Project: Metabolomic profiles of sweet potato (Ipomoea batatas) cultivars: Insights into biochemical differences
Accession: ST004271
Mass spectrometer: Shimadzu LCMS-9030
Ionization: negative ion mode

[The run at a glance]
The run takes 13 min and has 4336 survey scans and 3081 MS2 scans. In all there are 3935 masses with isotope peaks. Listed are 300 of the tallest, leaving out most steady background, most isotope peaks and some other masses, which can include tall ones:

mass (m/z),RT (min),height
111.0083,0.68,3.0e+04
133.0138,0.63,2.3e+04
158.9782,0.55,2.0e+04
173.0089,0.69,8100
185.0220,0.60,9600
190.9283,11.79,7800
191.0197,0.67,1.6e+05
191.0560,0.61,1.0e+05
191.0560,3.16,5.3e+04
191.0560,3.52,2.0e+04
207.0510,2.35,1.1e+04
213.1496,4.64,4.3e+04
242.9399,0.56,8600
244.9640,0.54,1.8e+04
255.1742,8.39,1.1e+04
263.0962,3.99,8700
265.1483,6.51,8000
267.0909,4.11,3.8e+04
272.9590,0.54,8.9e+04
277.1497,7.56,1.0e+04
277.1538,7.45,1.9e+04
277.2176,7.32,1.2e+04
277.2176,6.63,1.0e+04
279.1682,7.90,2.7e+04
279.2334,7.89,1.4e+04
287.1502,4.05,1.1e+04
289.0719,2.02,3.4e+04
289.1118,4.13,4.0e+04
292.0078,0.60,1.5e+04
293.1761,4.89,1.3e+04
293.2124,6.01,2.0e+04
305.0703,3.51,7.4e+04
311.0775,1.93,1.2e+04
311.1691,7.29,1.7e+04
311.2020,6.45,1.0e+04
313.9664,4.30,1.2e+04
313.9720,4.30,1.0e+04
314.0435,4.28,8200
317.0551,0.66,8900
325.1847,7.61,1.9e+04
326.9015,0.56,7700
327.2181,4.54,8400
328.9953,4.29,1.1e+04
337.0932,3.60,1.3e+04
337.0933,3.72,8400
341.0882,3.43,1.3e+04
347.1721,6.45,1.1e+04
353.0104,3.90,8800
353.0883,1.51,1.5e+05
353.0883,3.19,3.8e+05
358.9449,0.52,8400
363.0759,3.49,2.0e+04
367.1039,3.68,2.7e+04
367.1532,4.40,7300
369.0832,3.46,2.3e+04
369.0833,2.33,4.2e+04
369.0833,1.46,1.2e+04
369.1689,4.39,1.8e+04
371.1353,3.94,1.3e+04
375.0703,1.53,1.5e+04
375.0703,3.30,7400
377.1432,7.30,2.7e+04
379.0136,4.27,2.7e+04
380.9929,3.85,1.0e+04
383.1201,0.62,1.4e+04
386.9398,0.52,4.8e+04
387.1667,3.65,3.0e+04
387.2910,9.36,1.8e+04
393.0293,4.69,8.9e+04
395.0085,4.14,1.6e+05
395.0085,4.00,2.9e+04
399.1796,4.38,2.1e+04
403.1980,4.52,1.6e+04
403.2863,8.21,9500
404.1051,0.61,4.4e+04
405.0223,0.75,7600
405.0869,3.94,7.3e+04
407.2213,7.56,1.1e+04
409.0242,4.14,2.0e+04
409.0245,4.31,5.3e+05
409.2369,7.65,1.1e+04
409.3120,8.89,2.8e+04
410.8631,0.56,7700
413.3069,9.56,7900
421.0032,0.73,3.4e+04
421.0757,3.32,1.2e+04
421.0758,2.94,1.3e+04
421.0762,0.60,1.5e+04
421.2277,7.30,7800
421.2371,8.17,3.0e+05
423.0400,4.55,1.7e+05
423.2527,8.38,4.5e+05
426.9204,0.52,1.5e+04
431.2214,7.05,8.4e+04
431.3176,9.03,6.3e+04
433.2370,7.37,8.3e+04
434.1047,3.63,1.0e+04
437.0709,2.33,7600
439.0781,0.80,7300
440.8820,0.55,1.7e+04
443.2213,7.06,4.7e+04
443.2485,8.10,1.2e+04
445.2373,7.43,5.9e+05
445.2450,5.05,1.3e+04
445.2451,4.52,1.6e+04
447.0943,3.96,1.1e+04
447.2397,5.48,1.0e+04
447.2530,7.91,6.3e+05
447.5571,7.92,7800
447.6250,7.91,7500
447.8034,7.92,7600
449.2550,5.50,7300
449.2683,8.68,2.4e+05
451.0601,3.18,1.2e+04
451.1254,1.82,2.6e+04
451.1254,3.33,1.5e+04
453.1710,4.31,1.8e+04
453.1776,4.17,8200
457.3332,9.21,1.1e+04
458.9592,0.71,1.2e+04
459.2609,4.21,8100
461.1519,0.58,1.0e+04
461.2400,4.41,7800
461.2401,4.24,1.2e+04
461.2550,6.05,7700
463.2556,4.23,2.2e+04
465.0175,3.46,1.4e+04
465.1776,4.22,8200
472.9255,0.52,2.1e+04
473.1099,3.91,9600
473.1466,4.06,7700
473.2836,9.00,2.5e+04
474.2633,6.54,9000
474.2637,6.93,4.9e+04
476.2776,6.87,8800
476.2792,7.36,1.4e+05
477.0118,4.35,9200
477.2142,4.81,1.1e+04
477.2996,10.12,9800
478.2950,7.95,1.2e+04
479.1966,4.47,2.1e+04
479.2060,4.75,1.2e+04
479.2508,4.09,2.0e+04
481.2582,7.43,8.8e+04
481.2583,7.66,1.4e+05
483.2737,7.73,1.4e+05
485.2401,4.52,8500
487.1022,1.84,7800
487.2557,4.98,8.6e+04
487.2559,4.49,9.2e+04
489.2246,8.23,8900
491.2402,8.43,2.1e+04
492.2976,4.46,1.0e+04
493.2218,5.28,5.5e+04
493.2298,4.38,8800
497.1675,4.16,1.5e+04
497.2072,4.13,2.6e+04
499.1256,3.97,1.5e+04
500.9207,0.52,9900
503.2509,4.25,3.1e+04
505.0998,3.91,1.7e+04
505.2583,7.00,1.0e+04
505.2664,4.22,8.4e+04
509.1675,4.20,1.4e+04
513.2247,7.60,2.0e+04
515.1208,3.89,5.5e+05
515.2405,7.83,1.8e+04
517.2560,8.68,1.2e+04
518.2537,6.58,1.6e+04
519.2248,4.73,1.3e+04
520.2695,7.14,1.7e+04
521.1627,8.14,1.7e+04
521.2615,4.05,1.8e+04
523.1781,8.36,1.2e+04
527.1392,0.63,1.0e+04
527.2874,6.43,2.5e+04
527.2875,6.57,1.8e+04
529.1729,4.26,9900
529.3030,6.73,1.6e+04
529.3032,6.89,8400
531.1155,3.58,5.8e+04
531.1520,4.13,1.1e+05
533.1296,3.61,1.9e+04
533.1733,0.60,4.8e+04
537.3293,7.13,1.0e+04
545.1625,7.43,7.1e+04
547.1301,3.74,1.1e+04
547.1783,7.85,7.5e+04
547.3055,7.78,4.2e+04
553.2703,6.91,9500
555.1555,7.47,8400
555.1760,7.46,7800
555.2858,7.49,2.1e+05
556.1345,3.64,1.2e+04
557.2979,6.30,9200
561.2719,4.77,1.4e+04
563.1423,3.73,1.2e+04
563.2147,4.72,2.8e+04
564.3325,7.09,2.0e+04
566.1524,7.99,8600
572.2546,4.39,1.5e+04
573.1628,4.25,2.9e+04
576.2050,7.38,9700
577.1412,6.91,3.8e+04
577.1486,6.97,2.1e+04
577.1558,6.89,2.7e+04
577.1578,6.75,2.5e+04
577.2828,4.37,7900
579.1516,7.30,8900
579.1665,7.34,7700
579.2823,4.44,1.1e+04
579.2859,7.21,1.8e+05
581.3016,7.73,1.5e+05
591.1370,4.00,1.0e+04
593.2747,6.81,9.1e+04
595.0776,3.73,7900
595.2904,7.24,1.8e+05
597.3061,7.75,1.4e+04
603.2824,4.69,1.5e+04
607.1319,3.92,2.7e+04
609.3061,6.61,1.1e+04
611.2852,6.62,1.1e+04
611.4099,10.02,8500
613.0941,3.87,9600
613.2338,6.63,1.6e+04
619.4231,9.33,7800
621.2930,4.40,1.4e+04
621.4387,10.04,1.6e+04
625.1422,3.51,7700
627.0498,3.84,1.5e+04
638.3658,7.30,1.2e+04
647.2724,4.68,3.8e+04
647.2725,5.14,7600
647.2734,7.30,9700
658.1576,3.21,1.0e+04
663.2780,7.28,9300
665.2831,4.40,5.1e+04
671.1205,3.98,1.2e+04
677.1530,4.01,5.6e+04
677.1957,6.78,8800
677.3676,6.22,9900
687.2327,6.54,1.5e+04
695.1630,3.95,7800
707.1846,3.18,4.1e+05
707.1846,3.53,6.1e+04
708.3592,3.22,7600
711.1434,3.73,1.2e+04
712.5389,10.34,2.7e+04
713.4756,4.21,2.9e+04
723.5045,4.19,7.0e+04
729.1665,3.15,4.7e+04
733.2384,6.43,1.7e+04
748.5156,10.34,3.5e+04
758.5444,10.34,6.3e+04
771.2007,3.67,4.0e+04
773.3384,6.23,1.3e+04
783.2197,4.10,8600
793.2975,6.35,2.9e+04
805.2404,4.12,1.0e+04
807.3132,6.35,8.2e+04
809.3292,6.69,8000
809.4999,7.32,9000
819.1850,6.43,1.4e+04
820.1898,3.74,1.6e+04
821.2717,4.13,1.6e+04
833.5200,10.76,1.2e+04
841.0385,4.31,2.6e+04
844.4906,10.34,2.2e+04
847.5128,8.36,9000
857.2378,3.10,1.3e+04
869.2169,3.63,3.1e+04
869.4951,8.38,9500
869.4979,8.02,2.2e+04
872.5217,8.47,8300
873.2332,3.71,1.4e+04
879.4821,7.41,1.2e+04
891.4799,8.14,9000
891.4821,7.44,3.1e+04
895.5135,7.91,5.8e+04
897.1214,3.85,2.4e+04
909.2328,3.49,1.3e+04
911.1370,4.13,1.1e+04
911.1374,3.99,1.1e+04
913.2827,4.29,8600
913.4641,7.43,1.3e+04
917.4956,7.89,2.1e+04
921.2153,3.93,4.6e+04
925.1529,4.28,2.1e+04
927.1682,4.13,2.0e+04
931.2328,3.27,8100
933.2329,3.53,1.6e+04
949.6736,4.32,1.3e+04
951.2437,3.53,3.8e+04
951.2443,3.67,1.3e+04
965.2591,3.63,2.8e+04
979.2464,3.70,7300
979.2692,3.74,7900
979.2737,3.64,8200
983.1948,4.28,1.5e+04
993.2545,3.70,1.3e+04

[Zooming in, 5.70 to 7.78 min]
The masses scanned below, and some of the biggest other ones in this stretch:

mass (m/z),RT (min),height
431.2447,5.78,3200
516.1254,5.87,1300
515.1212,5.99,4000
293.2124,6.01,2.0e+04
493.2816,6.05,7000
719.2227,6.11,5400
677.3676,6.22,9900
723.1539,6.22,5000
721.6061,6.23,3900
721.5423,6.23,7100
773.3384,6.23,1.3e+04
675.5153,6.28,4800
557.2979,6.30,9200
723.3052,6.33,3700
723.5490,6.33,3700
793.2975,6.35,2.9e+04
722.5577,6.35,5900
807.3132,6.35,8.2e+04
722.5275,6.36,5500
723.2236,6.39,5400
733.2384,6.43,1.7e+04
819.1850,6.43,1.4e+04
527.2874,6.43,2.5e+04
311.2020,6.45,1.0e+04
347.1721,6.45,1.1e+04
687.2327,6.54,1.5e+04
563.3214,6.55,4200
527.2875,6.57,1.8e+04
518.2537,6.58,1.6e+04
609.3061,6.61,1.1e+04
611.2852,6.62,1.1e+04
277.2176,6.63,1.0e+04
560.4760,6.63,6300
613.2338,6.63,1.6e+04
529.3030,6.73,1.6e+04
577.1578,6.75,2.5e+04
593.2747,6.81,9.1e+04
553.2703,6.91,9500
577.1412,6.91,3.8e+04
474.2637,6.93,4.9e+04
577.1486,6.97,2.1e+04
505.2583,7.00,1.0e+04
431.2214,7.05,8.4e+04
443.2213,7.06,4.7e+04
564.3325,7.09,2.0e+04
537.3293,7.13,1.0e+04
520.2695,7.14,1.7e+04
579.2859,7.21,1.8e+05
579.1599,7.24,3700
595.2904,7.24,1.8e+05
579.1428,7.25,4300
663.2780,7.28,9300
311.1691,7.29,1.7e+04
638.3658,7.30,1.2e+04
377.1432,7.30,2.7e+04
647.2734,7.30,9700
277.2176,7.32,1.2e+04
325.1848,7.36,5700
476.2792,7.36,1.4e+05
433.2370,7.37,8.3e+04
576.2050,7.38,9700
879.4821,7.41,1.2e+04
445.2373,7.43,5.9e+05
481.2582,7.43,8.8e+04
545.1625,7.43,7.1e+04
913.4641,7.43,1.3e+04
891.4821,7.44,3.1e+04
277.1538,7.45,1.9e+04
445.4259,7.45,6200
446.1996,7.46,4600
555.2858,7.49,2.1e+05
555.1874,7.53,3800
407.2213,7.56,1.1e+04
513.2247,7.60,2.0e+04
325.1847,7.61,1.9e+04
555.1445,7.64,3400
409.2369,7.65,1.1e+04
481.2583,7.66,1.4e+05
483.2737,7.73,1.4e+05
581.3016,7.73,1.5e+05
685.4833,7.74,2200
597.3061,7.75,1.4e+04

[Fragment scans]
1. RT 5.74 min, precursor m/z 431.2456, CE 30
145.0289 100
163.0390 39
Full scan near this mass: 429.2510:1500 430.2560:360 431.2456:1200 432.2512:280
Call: Composition C25H35O6-; not identified further. A better scan would help confirm this. Confidence 0.97.
Annotated peaks:
- m/z 145.0289 C9H5O2-
- m/z 163.0390 C9H7O3-

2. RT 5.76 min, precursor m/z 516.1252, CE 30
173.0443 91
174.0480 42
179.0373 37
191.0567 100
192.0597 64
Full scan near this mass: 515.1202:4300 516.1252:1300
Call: Tentative composition C25H23O12-. The selected precursor is its M+1 isotope peak.

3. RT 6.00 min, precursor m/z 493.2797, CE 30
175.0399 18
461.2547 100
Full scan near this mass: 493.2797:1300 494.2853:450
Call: Tentative composition C27H41O8-. A better scan would help confirm this. Confidence 0.75.
Annotated peaks:
- m/z 175.0399 C10H7O3-
- m/z 461.2547 C26H37O7- (CH4O lost)

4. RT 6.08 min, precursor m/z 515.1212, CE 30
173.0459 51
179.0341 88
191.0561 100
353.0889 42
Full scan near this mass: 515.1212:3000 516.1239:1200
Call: Likely 3,4-di-O-caffeoylquinic acid, O=C(C=Cc1ccc(O)c(O)c1)OC1CC(O)(C(=O)O)CC(O)C1OC(=O)C=Cc1ccc(O)c(O)c1 (C25H24O12, [M-H]-). Confidence 0.70. Class: Organooxygen compounds.
Candidates for C25H24O12 [M-H]-, with the chance of each:
- 3,4-di-O-caffeoylquinic acid, O=C(C=Cc1ccc(O)c(O)c1)OC1CC(O)(C(=O)O)CC(O)C1OC(=O)C=Cc1ccc(O)c(O)c1: 0.70
- Isochlorogenic acid A, O=C(C=Cc1ccc(O)c(O)c1)OC1CC(O)(C(=O)O)CC(OC(=O)C=Cc2ccc(O)c(O)c2)C1O: 0.05
- other: 0.25
Annotated peaks:
- m/z 173.0459 C7H9O5-
- m/z 179.0341 C9H7O4- caffeate
- m/z 191.0561 C7H11O6- quinate

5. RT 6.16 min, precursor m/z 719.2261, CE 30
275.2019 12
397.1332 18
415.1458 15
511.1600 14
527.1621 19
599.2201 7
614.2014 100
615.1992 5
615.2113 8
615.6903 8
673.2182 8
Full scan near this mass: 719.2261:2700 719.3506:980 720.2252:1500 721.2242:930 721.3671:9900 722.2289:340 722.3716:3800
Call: Candidate ion formulas, none certain: C40H35N2O11-, score 0.46. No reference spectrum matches.

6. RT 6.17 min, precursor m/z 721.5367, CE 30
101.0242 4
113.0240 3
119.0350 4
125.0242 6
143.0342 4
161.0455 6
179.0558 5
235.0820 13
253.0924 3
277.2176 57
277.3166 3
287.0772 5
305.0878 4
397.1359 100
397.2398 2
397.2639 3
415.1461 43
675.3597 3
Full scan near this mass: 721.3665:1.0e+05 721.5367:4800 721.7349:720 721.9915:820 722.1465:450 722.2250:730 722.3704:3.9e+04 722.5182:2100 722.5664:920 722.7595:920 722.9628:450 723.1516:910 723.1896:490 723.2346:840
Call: Low-mass fragments fit 161.0455 C6H9O5-, 125.0242 C6H5O3-. No confident formula. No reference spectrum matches. The spectrum may be mixed.

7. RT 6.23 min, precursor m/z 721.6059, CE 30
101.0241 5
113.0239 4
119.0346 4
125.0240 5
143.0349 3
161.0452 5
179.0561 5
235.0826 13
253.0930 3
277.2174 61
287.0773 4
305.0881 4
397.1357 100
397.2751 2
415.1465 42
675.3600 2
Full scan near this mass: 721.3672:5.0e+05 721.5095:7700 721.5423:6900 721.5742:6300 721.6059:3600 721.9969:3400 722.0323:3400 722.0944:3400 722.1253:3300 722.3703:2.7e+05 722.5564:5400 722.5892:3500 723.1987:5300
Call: Low-mass fragments fit 161.0452 C6H9O5-, 125.0240 C6H5O3-. No confident formula. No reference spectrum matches. The spectrum may be mixed.

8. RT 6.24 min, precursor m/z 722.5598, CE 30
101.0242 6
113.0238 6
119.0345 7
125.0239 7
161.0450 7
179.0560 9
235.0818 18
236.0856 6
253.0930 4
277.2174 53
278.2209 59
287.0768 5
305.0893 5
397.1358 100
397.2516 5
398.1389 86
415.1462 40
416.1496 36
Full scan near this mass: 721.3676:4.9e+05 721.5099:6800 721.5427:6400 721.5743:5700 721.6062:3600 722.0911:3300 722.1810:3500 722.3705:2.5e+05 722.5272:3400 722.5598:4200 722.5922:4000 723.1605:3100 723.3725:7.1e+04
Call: Low-mass fragments fit 125.0239 C6H5O3-, 113.0238 C5H5O3-, 101.0242 C4H5O3-. No confident formula. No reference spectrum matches. The spectrum may be mixed.

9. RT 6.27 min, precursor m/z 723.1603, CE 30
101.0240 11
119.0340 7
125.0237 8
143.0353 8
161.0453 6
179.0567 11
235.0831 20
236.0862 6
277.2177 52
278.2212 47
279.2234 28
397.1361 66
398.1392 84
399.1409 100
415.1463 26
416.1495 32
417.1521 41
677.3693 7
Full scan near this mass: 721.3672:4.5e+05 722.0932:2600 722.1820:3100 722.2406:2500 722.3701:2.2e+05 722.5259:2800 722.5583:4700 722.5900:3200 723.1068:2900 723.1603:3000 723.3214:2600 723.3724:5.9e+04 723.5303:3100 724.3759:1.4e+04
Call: Likely multiply charged ion. Another ion of the same compound would help confirm this. Confidence 0.90. The spectrum may be mixed.

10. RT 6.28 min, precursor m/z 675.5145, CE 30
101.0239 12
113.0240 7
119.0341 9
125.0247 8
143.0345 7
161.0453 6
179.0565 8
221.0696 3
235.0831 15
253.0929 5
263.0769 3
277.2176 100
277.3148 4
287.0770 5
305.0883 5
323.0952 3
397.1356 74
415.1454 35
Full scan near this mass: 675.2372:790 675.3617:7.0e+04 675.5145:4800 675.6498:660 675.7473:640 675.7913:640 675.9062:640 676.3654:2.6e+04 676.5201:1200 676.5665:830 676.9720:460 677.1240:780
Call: Low-mass fragments fit 161.0453 C6H9O5-, 125.0247 C6H5O3-, 113.0240 C5H5O3-, 101.0239 C4H5O3-. No confident formula. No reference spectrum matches. The spectrum may be mixed.

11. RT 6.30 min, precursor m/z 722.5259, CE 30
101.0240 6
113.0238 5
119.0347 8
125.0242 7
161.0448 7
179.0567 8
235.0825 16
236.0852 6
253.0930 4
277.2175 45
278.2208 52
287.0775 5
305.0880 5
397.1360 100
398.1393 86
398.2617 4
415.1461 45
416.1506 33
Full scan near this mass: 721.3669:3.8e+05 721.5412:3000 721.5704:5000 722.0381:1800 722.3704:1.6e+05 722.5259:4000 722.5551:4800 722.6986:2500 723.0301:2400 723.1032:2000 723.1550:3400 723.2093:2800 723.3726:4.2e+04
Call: Low-mass fragments fit 125.0242 C6H5O3-, 119.0347 C4H7O4-, 101.0240 C4H5O3-. No confident formula. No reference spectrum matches. The spectrum may be mixed.

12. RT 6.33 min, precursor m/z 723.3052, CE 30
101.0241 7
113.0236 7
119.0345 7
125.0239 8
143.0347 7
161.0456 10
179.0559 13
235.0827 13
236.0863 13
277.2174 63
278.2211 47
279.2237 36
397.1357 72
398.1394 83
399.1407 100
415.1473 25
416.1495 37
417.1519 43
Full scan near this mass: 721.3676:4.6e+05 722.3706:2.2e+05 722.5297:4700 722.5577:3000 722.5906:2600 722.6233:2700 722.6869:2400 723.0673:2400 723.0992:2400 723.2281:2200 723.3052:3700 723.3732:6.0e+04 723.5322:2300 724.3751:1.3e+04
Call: Low-mass fragments fit 161.0456 C6H9O5-, 143.0347 C6H7O4-, 125.0239 C6H5O3-, 101.0241 C4H5O3-. No confident formula. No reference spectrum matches. The spectrum may be mixed.

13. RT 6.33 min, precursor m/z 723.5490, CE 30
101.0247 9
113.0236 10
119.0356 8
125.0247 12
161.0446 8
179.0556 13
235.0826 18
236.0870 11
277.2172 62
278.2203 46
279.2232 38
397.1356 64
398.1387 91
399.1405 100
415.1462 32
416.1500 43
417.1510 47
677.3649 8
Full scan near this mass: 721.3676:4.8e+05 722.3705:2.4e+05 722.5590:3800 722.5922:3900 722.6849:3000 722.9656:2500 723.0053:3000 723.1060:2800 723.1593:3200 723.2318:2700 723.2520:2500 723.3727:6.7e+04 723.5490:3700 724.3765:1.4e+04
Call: Low-mass fragments fit 125.0247 C6H5O3-, 101.0247 C4H5O3-. No confident formula. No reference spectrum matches. The spectrum may be mixed.

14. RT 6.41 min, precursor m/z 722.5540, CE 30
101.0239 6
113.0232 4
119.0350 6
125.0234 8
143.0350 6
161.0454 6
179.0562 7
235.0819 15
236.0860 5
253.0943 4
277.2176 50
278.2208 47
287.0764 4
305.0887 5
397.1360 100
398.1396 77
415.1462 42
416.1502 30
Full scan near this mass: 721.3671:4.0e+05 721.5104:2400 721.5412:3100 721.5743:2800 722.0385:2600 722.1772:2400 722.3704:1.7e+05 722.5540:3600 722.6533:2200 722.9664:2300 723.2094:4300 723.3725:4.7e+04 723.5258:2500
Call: Low-mass fragments fit 161.0454 C6H9O5-, 143.0350 C6H7O4-, 119.0350 C4H7O4-, 101.0239 C4H5O3-. No confident formula. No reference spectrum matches. The spectrum may be mixed.

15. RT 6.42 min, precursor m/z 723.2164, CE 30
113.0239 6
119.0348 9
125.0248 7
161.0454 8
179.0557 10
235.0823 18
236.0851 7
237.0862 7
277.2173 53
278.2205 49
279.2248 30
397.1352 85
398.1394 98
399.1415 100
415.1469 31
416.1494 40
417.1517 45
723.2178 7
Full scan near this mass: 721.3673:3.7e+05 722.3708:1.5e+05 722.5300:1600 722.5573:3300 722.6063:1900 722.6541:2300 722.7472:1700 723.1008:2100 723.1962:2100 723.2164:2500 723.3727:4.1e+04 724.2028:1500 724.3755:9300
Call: Low-mass fragments fit 161.0454 C6H9O5-, 125.0248 C6H5O3-, 119.0348 C4H7O4-, 113.0239 C5H5O3-. No confident formula. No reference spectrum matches. The spectrum may be mixed.

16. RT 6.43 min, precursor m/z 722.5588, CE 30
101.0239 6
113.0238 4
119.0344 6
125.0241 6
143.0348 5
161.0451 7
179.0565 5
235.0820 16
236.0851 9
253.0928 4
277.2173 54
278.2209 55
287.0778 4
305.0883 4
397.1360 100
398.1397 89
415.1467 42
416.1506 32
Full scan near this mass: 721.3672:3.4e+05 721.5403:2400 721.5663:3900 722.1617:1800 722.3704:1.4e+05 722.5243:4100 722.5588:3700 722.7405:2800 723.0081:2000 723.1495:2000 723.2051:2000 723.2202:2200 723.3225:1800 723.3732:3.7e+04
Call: Low-mass fragments fit 125.0241 C6H5O3-, 101.0239 C4H5O3-. No confident formula. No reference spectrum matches. The spectrum may be mixed.

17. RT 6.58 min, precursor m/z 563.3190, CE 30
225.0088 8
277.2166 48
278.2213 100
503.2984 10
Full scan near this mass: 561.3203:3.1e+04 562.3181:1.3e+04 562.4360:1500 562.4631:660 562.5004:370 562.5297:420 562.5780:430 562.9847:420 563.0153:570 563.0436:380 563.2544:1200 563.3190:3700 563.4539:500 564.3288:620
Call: Tentative composition C27H49NO9P-. The selected precursor is its M+1 isotope peak. The spectrum may be mixed.

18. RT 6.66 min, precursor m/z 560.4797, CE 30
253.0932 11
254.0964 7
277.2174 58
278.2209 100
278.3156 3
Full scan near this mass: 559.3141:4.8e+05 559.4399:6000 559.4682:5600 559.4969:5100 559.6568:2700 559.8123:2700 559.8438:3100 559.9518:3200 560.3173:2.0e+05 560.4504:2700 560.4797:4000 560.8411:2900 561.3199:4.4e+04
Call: Tentative composition C36H63O4-. The selected precursor is its M+1 isotope peak. The spectrum may be mixed.

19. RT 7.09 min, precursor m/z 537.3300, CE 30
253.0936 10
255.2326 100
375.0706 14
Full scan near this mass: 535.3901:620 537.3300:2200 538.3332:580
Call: Tentatively the lipid MGMG 16:0 (C25H48O9, [M+HCOO]-). Confidence 0.51.
Annotated peaks:
- m/z 253.0936 C9H17O8-
- m/z 255.2326 C16H31O2-

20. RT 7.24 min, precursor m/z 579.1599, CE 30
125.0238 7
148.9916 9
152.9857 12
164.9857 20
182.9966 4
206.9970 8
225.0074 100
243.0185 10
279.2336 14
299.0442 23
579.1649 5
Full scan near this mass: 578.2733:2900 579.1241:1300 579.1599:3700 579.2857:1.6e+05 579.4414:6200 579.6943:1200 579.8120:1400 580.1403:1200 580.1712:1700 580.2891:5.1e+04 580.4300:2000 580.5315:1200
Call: Low-mass fragments fit 125.0238 C6H5O3-. Candidate ion formulas, none certain: C25H31N4O8S2-, score 0.10. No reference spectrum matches. The spectrum may be mixed.

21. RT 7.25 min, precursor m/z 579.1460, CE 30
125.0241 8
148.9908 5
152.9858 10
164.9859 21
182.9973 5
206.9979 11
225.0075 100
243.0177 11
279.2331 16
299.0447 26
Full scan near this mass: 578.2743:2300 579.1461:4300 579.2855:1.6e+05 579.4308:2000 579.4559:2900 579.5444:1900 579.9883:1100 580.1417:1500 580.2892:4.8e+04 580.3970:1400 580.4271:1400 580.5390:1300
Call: Low-mass fragments fit 125.0241 C6H5O3-. Candidate ion formulas, none certain: C21H31N4O11S2-, score 0.12. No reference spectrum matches. The spectrum may be mixed.

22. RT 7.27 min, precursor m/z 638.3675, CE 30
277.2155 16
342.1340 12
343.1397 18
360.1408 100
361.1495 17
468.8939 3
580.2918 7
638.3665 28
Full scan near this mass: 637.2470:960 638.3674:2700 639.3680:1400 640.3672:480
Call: Candidate ion formulas, none certain: C32H52N3O10-, score 0.42. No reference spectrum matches.

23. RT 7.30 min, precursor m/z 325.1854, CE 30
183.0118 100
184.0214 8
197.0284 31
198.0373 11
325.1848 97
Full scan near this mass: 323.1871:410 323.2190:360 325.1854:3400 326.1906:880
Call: [M-H]- of C18H30O3S; a weak lead is 4-dodecan-6-ylbenzenesulfonic acid, CCCCCCC(CCCCC)c1ccc(S(=O)(=O)O)cc1 or something close to it. Confidence 0.52. Class: Benzene and substituted derivatives.
Annotated peaks:
- m/z 183.0118 C8H7O3S- (C10H22 lost)
- m/z 197.0284 C9H9O3S- (C9H20 lost)
- m/z 325.1848 C18H29O3S- (precursor)

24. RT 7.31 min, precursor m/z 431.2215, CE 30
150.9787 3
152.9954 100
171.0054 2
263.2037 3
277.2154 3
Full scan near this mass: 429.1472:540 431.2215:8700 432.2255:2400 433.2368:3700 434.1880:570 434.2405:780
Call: Likely formula C21H37O7P ([M-H]-, ion C21H36O7P-). Confidence 0.99. Class: Glycerophospholipids.
Annotated peaks:
- m/z 152.9954 C3H6O5P-

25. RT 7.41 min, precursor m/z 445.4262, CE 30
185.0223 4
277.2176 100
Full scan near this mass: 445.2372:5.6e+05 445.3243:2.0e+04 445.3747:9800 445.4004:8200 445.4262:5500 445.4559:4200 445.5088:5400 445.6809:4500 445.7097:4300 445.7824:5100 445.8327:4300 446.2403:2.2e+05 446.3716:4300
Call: Likely multiply charged ion. Another ion of the same compound would help confirm this. Confidence 0.90. The spectrum may be mixed.

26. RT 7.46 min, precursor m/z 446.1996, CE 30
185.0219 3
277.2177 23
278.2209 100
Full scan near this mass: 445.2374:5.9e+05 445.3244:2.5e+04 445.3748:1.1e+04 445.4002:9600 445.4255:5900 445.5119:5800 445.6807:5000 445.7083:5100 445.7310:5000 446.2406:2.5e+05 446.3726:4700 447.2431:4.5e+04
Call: Likely multiply charged ion. Another ion of the same compound would help confirm this. Confidence 0.90. The spectrum may be mixed.

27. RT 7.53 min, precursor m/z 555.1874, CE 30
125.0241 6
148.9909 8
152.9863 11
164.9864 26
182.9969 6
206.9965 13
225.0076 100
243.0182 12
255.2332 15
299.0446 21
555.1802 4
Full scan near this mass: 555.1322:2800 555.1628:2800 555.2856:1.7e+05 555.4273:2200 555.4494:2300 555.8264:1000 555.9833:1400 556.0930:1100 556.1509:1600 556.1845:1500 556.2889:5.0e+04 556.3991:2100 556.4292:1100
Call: Low-mass fragments fit 125.0241 C6H5O3-. Candidate ion formulas, none certain: C21H35N2O13S-, score 0.11. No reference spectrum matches. The spectrum may be mixed.

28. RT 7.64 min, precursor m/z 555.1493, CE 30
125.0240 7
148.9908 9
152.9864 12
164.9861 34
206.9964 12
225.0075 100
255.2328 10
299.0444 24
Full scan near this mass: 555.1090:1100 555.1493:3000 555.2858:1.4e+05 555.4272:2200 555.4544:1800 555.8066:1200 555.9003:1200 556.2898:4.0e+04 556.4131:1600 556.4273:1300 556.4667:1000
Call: Low-mass fragments fit 125.0240 C6H5O3-. Candidate ion formulas, none certain: C24H31N2O9S2-, score 0.49. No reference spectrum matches. The spectrum may be mixed.

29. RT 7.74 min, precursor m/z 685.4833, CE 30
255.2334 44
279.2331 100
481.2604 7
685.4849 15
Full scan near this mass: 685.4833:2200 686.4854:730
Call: Likely CCCCCC=CCC=CCCCCCCCC(=O)OC(COC(=O)CCCCCCCCCCCCCCC)COP(=O)(O)OC or a close isomer (C38H71O8P, [M-H]-). Confidence 0.81. Class: Glycerophospholipids.
Candidates for C38H71O8P [M-H]-, with the chance of each:
- CCCCCC=CCC=CCCCCCCCC(=O)OC(COC(=O)CCCCCCCCCCCCCCC)COP(=O)(O)OC: 0.38
- other: 0.62
Annotated peaks:
- m/z 255.2334 C16H31O2-
- m/z 279.2331 C18H31O2-
- m/z 685.4849 C38H70O8P- (precursor)

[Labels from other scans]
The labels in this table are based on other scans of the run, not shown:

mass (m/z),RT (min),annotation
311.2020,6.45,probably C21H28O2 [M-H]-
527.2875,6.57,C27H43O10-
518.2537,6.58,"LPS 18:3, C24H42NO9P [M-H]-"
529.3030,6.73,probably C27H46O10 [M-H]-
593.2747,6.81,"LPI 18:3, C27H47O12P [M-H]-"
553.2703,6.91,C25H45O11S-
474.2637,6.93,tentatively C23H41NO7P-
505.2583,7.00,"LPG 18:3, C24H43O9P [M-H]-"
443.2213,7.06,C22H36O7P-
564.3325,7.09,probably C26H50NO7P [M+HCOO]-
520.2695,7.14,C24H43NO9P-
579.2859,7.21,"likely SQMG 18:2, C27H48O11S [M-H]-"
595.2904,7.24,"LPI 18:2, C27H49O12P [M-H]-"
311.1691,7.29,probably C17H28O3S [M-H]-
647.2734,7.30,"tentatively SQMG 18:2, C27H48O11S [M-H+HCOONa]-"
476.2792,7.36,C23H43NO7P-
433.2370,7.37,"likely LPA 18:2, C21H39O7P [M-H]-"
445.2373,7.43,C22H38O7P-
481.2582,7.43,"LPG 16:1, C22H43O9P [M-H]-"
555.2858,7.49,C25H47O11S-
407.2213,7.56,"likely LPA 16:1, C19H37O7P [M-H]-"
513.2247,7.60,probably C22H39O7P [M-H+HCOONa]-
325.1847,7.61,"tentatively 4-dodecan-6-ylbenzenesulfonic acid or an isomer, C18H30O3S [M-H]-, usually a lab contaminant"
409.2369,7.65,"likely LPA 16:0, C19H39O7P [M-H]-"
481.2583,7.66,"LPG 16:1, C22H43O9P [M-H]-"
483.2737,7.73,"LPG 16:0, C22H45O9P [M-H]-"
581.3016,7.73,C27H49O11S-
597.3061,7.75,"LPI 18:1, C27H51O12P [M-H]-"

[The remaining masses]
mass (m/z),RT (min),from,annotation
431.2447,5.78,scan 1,probably C25H35O6-
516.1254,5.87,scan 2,perhaps an isotope peak of C25H23O12-
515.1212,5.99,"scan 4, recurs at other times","likely 3,4-di-O-caffeoylquinic acid, C25H24O12 [M-H]- (perhaps background, or a peak's tail)"
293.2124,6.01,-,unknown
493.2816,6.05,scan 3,tentatively C27H41O8-
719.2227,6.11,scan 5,unknown
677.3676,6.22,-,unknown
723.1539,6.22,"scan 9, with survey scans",probably an isotope peak of 722.6544
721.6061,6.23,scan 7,unknown
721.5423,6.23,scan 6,unknown
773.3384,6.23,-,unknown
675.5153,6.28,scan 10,unknown
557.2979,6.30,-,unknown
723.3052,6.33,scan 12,unknown
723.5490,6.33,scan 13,unknown
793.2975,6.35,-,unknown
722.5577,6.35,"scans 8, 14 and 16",unknown
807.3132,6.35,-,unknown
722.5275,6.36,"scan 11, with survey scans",probably an isotope peak of 722.0305
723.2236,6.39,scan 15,unknown
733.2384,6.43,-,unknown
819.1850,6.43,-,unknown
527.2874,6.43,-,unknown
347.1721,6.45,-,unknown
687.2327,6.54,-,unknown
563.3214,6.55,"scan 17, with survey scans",probably an isotope peak of 559.3140
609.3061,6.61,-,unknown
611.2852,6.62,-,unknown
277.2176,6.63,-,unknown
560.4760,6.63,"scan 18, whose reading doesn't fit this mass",unknown
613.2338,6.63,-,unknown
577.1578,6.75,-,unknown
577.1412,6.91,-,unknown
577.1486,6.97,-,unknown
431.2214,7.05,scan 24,probably C21H37O7P [M-H]-
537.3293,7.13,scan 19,"tentatively MGMG 16:0, C25H48O9 [M+HCOO]-"
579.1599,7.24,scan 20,unknown
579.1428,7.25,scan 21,unknown
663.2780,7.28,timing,probably [M-H+HCOONa]- of the molecule that gives 595.2904 (LPI 18:2)
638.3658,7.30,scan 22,unknown
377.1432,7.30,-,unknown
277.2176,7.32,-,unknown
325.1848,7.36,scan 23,"tentatively 4-dodecan-6-ylbenzenesulfonic acid or an isomer, C18H30O3S [M-H]-, usually a lab contaminant"
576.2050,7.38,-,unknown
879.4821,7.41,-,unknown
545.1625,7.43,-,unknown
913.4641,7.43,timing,probably [2M+Na-2H]- of the molecule that gives 445.2373 (C22H39O7P)
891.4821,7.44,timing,probably [2M-H]- of the molecule that gives 445.2373 (C22H39O7P)
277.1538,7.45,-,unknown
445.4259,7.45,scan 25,probably a multiply charged ion
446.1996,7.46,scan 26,probably a multiply charged ion
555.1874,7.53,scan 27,unknown
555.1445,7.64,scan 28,unknown
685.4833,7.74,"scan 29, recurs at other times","likely CCCCCC=CCC=CCCCCCCCC(=O)OC(COC(=O)CCCCCCCCCCCCCCC)COP(=O)(O)OC or an isomer, C38H71O8P [M-H]- (perhaps background, or a peak's tail)"

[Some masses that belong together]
- At 7.24 min, 2 masses probably come from one molecule, LPI 18:2 (C27H49O12P): 595.2904 [M-H]- and 663.2780 [M-H+HCOONa]-.
- At 7.43 min, 3 masses probably come from one molecule, C22H39O7P: 445.2373 [M-H]-, 891.4821 [2M-H]- and 913.4641 [2M+Na-2H]-.